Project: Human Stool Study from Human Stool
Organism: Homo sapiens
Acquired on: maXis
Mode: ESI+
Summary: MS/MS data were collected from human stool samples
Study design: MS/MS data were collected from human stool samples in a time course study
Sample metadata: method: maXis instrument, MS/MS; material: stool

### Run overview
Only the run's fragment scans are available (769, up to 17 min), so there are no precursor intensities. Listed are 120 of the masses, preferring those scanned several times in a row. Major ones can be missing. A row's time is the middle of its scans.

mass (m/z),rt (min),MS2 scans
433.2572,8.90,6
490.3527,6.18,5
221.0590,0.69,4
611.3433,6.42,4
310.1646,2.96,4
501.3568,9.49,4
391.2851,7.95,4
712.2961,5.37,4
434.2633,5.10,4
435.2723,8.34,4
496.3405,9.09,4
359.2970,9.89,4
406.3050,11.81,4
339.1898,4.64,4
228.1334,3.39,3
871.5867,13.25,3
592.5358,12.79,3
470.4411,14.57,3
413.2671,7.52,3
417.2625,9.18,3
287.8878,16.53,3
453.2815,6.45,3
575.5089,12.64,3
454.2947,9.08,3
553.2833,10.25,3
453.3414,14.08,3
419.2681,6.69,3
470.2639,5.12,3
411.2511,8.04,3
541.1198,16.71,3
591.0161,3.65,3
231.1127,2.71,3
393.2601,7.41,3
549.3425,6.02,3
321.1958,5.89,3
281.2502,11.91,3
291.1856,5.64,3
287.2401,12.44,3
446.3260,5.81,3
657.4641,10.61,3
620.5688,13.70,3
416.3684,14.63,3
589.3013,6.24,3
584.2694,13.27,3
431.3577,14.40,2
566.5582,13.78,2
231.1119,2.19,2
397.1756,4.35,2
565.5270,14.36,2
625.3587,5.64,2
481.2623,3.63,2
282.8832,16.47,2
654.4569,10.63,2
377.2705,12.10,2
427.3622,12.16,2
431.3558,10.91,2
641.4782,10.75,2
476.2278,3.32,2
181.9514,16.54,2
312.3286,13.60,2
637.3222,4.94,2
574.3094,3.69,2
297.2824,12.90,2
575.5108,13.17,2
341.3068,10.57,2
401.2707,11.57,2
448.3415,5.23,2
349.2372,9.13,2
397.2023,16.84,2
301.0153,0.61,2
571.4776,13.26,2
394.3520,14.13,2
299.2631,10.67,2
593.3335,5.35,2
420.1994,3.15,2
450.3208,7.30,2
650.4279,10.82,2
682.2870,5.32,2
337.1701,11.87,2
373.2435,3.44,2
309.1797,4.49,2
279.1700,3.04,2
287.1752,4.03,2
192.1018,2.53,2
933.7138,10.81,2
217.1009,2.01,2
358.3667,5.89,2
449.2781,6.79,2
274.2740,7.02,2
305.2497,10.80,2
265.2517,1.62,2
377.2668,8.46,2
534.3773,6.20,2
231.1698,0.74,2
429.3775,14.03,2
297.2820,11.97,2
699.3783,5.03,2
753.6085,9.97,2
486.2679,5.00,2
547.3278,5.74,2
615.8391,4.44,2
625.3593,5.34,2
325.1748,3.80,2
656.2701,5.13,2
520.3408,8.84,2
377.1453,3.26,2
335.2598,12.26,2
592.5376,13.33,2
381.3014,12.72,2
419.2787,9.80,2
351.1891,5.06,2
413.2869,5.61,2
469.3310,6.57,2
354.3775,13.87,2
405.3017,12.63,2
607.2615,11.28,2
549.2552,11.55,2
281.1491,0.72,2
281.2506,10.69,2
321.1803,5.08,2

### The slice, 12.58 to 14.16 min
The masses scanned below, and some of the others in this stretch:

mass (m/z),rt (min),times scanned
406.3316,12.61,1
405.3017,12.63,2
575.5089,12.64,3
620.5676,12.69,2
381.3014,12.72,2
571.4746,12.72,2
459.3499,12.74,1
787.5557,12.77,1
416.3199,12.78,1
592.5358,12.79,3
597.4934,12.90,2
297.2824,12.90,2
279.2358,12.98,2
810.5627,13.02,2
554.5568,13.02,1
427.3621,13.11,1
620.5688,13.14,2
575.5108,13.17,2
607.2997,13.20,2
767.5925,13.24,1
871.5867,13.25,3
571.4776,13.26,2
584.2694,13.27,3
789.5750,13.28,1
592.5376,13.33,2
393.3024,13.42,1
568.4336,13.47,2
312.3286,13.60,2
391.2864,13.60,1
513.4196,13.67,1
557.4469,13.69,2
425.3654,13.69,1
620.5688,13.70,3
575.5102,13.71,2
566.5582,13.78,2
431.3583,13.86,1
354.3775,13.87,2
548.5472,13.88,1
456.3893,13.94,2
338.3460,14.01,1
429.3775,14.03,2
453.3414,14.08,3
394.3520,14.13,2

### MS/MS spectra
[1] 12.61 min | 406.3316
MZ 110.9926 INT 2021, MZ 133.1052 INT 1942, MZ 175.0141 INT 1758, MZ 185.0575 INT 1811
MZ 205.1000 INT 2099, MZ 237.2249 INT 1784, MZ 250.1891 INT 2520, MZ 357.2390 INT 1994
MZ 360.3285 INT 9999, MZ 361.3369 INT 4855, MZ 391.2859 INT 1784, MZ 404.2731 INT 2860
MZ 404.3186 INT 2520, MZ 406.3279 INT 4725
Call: Neutral losses: CH2O2 to 360.3285. Assigned ions: 360.3285 C24H42NO+, 237.2249 C16H29O+. Best ion formula, uncertain: C25H44NO3+. Some main peaks are unassigned, so the spectrum may be mixed.

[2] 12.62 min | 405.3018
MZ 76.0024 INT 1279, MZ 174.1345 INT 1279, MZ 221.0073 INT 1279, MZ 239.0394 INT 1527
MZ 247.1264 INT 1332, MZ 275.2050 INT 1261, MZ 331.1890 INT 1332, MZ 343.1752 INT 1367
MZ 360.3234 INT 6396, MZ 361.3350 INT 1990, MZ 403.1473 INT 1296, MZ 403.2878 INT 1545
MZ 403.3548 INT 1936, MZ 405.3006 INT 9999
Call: Best ion formula, uncertain: C25H41O4+. This scan alone may not settle the call. Some main peaks are unassigned, so the spectrum may be mixed.

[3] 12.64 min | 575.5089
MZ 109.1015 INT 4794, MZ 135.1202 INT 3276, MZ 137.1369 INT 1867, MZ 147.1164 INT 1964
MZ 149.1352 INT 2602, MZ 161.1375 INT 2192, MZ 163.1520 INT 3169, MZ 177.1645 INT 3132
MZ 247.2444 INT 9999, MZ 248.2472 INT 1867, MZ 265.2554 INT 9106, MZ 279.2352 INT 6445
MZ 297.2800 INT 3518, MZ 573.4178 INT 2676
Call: No annotation.

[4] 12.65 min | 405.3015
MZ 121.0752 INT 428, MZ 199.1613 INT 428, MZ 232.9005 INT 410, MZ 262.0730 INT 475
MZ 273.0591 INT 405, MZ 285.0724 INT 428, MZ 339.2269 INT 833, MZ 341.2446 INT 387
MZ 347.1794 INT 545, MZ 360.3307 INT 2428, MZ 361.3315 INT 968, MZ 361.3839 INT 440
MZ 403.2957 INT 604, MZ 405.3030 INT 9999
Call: Best ion formula, uncertain: C25H41O4+. This scan alone may not settle the call.

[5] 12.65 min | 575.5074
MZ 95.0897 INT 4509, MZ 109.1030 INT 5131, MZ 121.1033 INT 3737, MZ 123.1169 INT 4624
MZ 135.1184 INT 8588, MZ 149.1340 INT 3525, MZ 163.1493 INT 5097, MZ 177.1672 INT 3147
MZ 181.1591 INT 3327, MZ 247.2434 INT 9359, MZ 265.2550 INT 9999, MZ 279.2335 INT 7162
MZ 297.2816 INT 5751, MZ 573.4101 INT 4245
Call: By mass alone: 163.1493 C12H19+, 149.1340 C11H17+, 135.1184 C10H15+, 121.1033 C9H13+, 109.1030 C8H13+. Candidate ion formulas, none certain: C37H67O4+ 0.24.

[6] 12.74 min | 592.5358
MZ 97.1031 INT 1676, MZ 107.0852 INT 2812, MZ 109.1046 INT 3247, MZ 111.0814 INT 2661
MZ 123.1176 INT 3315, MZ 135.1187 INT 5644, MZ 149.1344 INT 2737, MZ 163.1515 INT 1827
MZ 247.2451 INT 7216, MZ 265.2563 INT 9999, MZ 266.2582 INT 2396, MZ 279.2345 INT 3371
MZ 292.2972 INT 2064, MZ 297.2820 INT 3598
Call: By mass alone: 149.1344 C11H17+, 135.1187 C10H15+, 97.1031 C7H13+.

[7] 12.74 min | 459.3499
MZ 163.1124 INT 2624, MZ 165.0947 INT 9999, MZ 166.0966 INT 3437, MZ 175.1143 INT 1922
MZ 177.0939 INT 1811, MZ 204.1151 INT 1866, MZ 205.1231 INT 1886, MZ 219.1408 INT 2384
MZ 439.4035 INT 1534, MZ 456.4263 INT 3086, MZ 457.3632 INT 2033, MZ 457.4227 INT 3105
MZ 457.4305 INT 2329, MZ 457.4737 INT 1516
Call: Best ion formula, uncertain: C29H47O4+. This scan alone may not settle the call. Some main peaks are unassigned, so the spectrum may be mixed.

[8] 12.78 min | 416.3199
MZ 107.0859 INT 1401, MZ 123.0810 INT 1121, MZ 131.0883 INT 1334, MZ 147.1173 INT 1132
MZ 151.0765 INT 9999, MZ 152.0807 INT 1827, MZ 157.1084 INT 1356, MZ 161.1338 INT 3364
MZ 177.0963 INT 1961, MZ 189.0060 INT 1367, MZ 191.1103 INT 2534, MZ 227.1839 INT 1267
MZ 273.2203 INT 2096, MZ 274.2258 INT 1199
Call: By mass alone: 161.1338 C12H17+.

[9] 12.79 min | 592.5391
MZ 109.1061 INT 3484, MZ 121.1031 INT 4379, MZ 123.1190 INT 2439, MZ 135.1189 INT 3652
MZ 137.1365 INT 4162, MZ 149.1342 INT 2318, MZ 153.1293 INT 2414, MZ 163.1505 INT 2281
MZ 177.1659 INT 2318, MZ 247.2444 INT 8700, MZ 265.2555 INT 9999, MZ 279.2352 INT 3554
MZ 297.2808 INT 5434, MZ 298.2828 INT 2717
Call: By mass alone: 163.1505 C12H19+, 149.1342 C11H17+, 135.1189 C10H15+, 123.1190 C9H15+, 121.1031 C9H13+.

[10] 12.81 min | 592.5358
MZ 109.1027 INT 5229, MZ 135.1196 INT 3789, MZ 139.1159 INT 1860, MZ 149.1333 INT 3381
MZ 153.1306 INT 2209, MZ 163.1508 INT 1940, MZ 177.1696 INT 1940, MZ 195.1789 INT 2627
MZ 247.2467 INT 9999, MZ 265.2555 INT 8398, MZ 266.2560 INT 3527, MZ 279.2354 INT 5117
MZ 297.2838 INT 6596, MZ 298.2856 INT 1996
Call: By mass alone: 109.1027 C8H13+.

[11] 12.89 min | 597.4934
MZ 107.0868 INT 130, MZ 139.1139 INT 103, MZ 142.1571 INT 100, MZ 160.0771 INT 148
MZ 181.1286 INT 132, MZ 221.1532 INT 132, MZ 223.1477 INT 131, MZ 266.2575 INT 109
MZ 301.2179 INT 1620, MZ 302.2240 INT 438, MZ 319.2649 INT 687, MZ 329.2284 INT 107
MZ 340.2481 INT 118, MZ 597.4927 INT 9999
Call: By mass alone: 139.1139 C9H15O+, 107.0868 C8H11+.

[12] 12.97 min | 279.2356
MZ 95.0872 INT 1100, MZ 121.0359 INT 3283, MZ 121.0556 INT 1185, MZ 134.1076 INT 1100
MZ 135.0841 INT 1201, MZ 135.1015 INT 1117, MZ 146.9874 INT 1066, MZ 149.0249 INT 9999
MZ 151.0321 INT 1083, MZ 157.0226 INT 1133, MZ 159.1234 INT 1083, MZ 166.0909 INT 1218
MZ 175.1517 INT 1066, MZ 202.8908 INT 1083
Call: By mass alone: 95.0872 C7H11+.

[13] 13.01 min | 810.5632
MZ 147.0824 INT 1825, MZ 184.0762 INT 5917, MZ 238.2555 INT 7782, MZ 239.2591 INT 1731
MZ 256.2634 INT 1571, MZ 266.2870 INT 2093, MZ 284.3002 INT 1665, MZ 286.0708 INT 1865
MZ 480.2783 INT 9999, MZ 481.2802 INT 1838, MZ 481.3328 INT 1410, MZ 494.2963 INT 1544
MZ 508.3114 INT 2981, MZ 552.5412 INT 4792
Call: Best ion formula, uncertain: C45H81NO9P+.

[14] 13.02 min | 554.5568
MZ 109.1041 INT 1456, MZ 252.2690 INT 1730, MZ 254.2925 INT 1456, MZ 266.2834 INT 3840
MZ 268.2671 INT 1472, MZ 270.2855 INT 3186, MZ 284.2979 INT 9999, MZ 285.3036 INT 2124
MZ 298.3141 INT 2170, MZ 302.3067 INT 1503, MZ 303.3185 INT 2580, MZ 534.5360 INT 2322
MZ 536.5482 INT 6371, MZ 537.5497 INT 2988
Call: Neutral losses: H2O to 536.5482. Candidate ion formulas, none certain: C35H72NO3+ 0.70. Top candidate: [M+H]+ of C35H71NO3. Under C35H72NO3+: peaks explained: 536.5482 C35H70NO2+, 298.3141 C19H40NO+, 284.2979 C18H38NO+, 266.2834 C18H36N+.

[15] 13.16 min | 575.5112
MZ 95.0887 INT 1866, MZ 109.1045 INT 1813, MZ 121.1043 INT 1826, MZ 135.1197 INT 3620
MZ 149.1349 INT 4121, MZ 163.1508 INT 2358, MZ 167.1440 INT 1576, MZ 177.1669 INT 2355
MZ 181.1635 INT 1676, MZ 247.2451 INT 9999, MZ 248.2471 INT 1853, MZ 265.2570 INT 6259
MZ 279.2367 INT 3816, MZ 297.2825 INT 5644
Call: By mass alone: 149.1349 C11H17+.

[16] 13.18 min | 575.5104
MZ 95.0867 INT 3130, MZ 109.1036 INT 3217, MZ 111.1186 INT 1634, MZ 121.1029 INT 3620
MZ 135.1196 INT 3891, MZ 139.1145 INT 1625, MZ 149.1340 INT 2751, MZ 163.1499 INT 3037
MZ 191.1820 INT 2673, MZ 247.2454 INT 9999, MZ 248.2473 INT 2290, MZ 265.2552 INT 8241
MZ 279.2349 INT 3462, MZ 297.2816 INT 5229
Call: By mass alone: 163.1499 C12H19+, 149.1340 C11H17+, 121.1029 C9H13+, 111.1186 C8H15+, 95.0867 C7H11+.

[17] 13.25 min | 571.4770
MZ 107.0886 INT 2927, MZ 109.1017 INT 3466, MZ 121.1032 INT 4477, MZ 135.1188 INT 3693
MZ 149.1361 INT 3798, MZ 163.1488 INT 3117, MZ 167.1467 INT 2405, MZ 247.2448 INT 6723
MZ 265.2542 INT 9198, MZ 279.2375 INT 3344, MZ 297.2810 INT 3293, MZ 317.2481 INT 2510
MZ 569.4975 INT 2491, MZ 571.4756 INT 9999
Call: By mass alone: 135.1188 C10H15+, 121.1032 C9H13+.

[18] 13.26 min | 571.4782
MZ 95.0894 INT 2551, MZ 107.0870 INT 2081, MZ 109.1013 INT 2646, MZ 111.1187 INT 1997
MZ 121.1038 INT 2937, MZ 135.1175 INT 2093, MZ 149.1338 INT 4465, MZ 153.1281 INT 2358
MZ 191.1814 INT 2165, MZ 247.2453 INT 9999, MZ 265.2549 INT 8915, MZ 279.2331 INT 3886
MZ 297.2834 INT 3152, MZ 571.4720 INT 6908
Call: By mass alone: 149.1338 C11H17+, 111.1187 C8H15+, 107.0870 C8H11+.

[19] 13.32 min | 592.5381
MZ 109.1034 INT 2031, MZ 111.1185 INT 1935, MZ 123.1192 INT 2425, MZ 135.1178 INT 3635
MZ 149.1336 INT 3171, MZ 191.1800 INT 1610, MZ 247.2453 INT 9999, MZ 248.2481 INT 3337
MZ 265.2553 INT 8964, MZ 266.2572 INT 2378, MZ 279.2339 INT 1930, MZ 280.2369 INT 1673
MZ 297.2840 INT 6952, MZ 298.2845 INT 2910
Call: By mass alone: 149.1336 C11H17+, 135.1178 C10H15+, 123.1192 C9H15+, 111.1185 C8H15+, 109.1034 C8H13+.

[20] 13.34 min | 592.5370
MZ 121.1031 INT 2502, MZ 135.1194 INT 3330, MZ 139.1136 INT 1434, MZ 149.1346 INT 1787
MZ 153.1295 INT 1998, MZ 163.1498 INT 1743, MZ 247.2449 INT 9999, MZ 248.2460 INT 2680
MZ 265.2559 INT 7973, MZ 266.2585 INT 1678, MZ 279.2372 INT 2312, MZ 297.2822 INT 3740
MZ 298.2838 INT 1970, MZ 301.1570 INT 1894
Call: By mass alone: 163.1498 C12H19+, 153.1295 C10H17O+, 149.1346 C11H17+, 121.1031 C9H13+.

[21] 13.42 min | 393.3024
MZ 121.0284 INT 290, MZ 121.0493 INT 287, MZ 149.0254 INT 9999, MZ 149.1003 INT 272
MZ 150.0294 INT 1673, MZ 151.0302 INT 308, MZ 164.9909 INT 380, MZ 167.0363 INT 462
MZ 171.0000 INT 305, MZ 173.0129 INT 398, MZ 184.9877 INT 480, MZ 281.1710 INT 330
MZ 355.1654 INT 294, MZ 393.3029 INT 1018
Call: Best ion formula, uncertain: C22H42NaO4+. This scan alone may not settle the call. Some main peaks are unassigned, so the spectrum may be mixed.

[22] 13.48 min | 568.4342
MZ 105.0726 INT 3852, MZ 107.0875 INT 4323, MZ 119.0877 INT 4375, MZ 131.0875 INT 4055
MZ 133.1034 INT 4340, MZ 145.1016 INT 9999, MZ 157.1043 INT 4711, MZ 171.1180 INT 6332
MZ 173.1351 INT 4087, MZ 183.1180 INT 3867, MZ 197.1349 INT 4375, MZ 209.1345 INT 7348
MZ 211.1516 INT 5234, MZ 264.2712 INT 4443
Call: By mass alone: 107.0875 C8H11+.

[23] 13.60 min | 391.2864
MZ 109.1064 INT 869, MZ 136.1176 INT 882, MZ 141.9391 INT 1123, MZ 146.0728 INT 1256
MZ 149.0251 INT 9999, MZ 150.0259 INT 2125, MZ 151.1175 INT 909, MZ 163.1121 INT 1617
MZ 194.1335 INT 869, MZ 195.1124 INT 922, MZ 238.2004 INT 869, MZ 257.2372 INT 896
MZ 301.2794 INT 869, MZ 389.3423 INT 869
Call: Assigned ions: 163.1121 C11H15O+, 149.0251 C8H5O3+. Best ion formula, uncertain: C24H39O4+. Confidence 0.66. Class: Benzene and substituted derivatives.

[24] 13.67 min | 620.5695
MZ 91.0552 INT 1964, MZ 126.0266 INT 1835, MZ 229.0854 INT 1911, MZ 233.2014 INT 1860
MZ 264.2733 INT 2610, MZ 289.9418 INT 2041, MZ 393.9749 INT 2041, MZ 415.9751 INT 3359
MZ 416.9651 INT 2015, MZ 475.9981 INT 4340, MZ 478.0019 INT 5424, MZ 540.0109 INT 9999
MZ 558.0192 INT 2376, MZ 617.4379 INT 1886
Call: By mass alone: 91.0552 C7H7+.

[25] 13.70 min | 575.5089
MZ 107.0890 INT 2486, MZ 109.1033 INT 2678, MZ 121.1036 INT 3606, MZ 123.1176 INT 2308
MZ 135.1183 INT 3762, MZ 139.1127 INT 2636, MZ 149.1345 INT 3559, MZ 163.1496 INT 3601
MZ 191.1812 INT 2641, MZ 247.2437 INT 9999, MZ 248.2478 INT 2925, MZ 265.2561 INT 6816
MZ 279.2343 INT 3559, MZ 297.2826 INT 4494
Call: By mass alone: 163.1496 C12H19+, 149.1345 C11H17+, 135.1183 C10H15+, 109.1033 C8H13+. Candidate ion formulas, none certain: C37H67O4+ 0.15.

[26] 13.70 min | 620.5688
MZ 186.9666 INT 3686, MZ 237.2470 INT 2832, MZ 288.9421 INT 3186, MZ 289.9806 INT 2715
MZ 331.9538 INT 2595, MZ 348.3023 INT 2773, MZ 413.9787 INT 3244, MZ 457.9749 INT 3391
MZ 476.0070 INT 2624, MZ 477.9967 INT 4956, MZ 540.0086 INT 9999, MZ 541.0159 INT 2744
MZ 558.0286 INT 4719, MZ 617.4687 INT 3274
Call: No annotation.

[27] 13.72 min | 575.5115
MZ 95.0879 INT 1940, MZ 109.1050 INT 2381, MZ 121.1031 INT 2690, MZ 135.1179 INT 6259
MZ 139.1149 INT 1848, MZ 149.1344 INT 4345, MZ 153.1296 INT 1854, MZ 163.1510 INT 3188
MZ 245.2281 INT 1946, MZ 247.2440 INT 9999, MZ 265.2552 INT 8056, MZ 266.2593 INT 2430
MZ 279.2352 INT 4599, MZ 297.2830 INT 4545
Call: By mass alone: 153.1296 C10H17O+, 149.1344 C11H17+, 135.1179 C10H15+, 121.1031 C9H13+. Candidate ion formulas, none certain: C36H67N2O3+ 0.13.

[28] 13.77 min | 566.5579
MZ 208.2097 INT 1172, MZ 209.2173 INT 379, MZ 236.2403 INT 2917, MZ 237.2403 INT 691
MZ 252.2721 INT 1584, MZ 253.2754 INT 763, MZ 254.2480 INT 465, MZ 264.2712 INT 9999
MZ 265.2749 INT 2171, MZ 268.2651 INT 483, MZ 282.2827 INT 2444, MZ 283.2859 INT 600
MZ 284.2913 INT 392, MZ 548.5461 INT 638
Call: Fragment formulas: 548.5461 C36H70NO2+, 282.2827 C18H36NO+, 268.2651 C17H34NO+, 264.2712 C18H34N+, 252.2721 C17H34N+, 236.2403 C16H30N+. A weak lead: Cer 36:1;O2, C36H71NO3, [M+H]+. Confidence 0.63.

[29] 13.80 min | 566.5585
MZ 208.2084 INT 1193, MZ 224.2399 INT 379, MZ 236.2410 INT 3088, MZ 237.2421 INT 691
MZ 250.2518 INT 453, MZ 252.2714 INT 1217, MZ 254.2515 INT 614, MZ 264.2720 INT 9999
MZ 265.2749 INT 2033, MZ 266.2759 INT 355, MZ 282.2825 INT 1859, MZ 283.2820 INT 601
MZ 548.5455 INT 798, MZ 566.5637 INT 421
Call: Assigned ions: 264.2720 C18H34N+, 236.2410 C16H30N+. A weak lead: Cer 36:1;O2, C36H71NO3, [M+H]+. Confidence 0.63.

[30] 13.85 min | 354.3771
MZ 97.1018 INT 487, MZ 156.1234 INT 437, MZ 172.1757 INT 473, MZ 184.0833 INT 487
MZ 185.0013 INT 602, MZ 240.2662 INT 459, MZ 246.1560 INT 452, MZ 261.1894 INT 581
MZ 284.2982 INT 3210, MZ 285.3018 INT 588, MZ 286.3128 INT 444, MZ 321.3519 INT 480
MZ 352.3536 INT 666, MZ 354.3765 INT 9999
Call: Best ion formula, uncertain: C23H48NO+. This scan alone may not settle the call.

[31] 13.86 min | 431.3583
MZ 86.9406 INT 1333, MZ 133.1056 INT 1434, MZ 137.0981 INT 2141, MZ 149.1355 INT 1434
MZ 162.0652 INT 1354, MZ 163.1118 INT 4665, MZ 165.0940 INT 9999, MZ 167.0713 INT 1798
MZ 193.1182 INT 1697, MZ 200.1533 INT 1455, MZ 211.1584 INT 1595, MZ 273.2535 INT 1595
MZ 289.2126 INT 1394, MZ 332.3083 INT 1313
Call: By mass alone: 137.0981 C9H13O+.

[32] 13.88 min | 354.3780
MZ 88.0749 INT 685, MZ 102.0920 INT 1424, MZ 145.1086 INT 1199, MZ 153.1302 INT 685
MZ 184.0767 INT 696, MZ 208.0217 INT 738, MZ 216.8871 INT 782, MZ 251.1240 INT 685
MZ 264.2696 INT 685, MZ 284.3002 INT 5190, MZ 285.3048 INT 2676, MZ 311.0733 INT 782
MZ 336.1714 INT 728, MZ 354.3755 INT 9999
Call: By mass alone: 88.0749 C4H10NO+.

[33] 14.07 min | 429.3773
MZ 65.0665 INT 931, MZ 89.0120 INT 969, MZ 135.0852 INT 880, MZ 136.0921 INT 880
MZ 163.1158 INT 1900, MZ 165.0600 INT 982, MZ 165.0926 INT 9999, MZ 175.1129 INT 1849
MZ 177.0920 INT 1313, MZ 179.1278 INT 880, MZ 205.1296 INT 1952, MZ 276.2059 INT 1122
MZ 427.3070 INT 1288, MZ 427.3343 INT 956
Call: Best ion formula, uncertain: C29H49O2+. This scan alone may not settle the call. Confidence 0.64.

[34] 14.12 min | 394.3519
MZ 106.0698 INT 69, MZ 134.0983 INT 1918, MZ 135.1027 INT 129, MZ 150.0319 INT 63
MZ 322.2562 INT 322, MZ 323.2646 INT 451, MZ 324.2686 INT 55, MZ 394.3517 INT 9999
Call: [M+H]+ of C28H43N, probably DODPA, CC(C)(C)CC(C)(C)c1ccc(Nc2ccc(C(C)(C)CC(C)(C)C)cc2)cc1. Confidence 0.71. Class: Benzene and substituted derivatives.
Candidates for C28H43N [M+H]+, with the chance of each:
- DODPA, CC(C)(C)CC(C)(C)c1ccc(Nc2ccc(C(C)(C)CC(C)(C)C)cc2)cc1: 71%
- CCCCCC(C)(C)c1ccc(Nc2ccc(C(C)(C)CCCCC)cc2)cc1: 12%
- CCC(C)(C)C(C)(C)c1ccc(Nc2ccc(C(C)(C)C(C)(C)CC)cc2)cc1: 4%
- something else: 13%

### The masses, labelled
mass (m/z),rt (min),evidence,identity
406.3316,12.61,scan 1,tentatively C25H44NO3+ (the spectrum may be mixed)
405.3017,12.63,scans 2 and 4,tentatively C25H41O4+ (the spectrum may be mixed)
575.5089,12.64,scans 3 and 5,unassigned
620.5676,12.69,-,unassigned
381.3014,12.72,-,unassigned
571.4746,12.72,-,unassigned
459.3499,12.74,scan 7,tentatively C29H47O4+ (the spectrum may be mixed)
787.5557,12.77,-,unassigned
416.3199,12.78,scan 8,unassigned
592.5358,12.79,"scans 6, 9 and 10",unassigned
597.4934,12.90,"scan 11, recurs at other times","unassigned (perhaps background, or a peak's tail)"
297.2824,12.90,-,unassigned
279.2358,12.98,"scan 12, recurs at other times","unassigned (perhaps background, or a peak's tail)"
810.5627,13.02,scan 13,tentatively C45H81NO9P+
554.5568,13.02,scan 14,unassigned
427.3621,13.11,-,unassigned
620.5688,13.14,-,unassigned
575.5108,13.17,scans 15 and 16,unassigned
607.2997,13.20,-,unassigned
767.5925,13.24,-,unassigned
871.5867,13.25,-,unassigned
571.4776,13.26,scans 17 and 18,unassigned
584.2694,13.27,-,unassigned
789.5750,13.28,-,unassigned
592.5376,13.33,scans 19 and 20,unassigned
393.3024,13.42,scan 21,tentatively C22H42NaO4+ (the spectrum may be mixed)
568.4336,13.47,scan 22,unassigned
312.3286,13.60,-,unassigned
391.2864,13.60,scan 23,tentatively C24H39O4+
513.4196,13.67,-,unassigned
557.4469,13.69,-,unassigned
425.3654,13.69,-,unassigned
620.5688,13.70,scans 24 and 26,unassigned
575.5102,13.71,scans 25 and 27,unassigned
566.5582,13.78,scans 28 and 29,"tentatively Cer 36:1;O2, C36H71NO3 [M+H]+"
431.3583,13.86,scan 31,unassigned
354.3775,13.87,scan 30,tentatively C23H48NO+
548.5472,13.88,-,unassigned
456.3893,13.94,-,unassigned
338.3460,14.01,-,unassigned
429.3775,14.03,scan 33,tentatively C29H49O2+
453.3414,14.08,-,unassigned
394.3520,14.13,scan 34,"likely DODPA, C28H43N [M+H]+, usually a lab contaminant"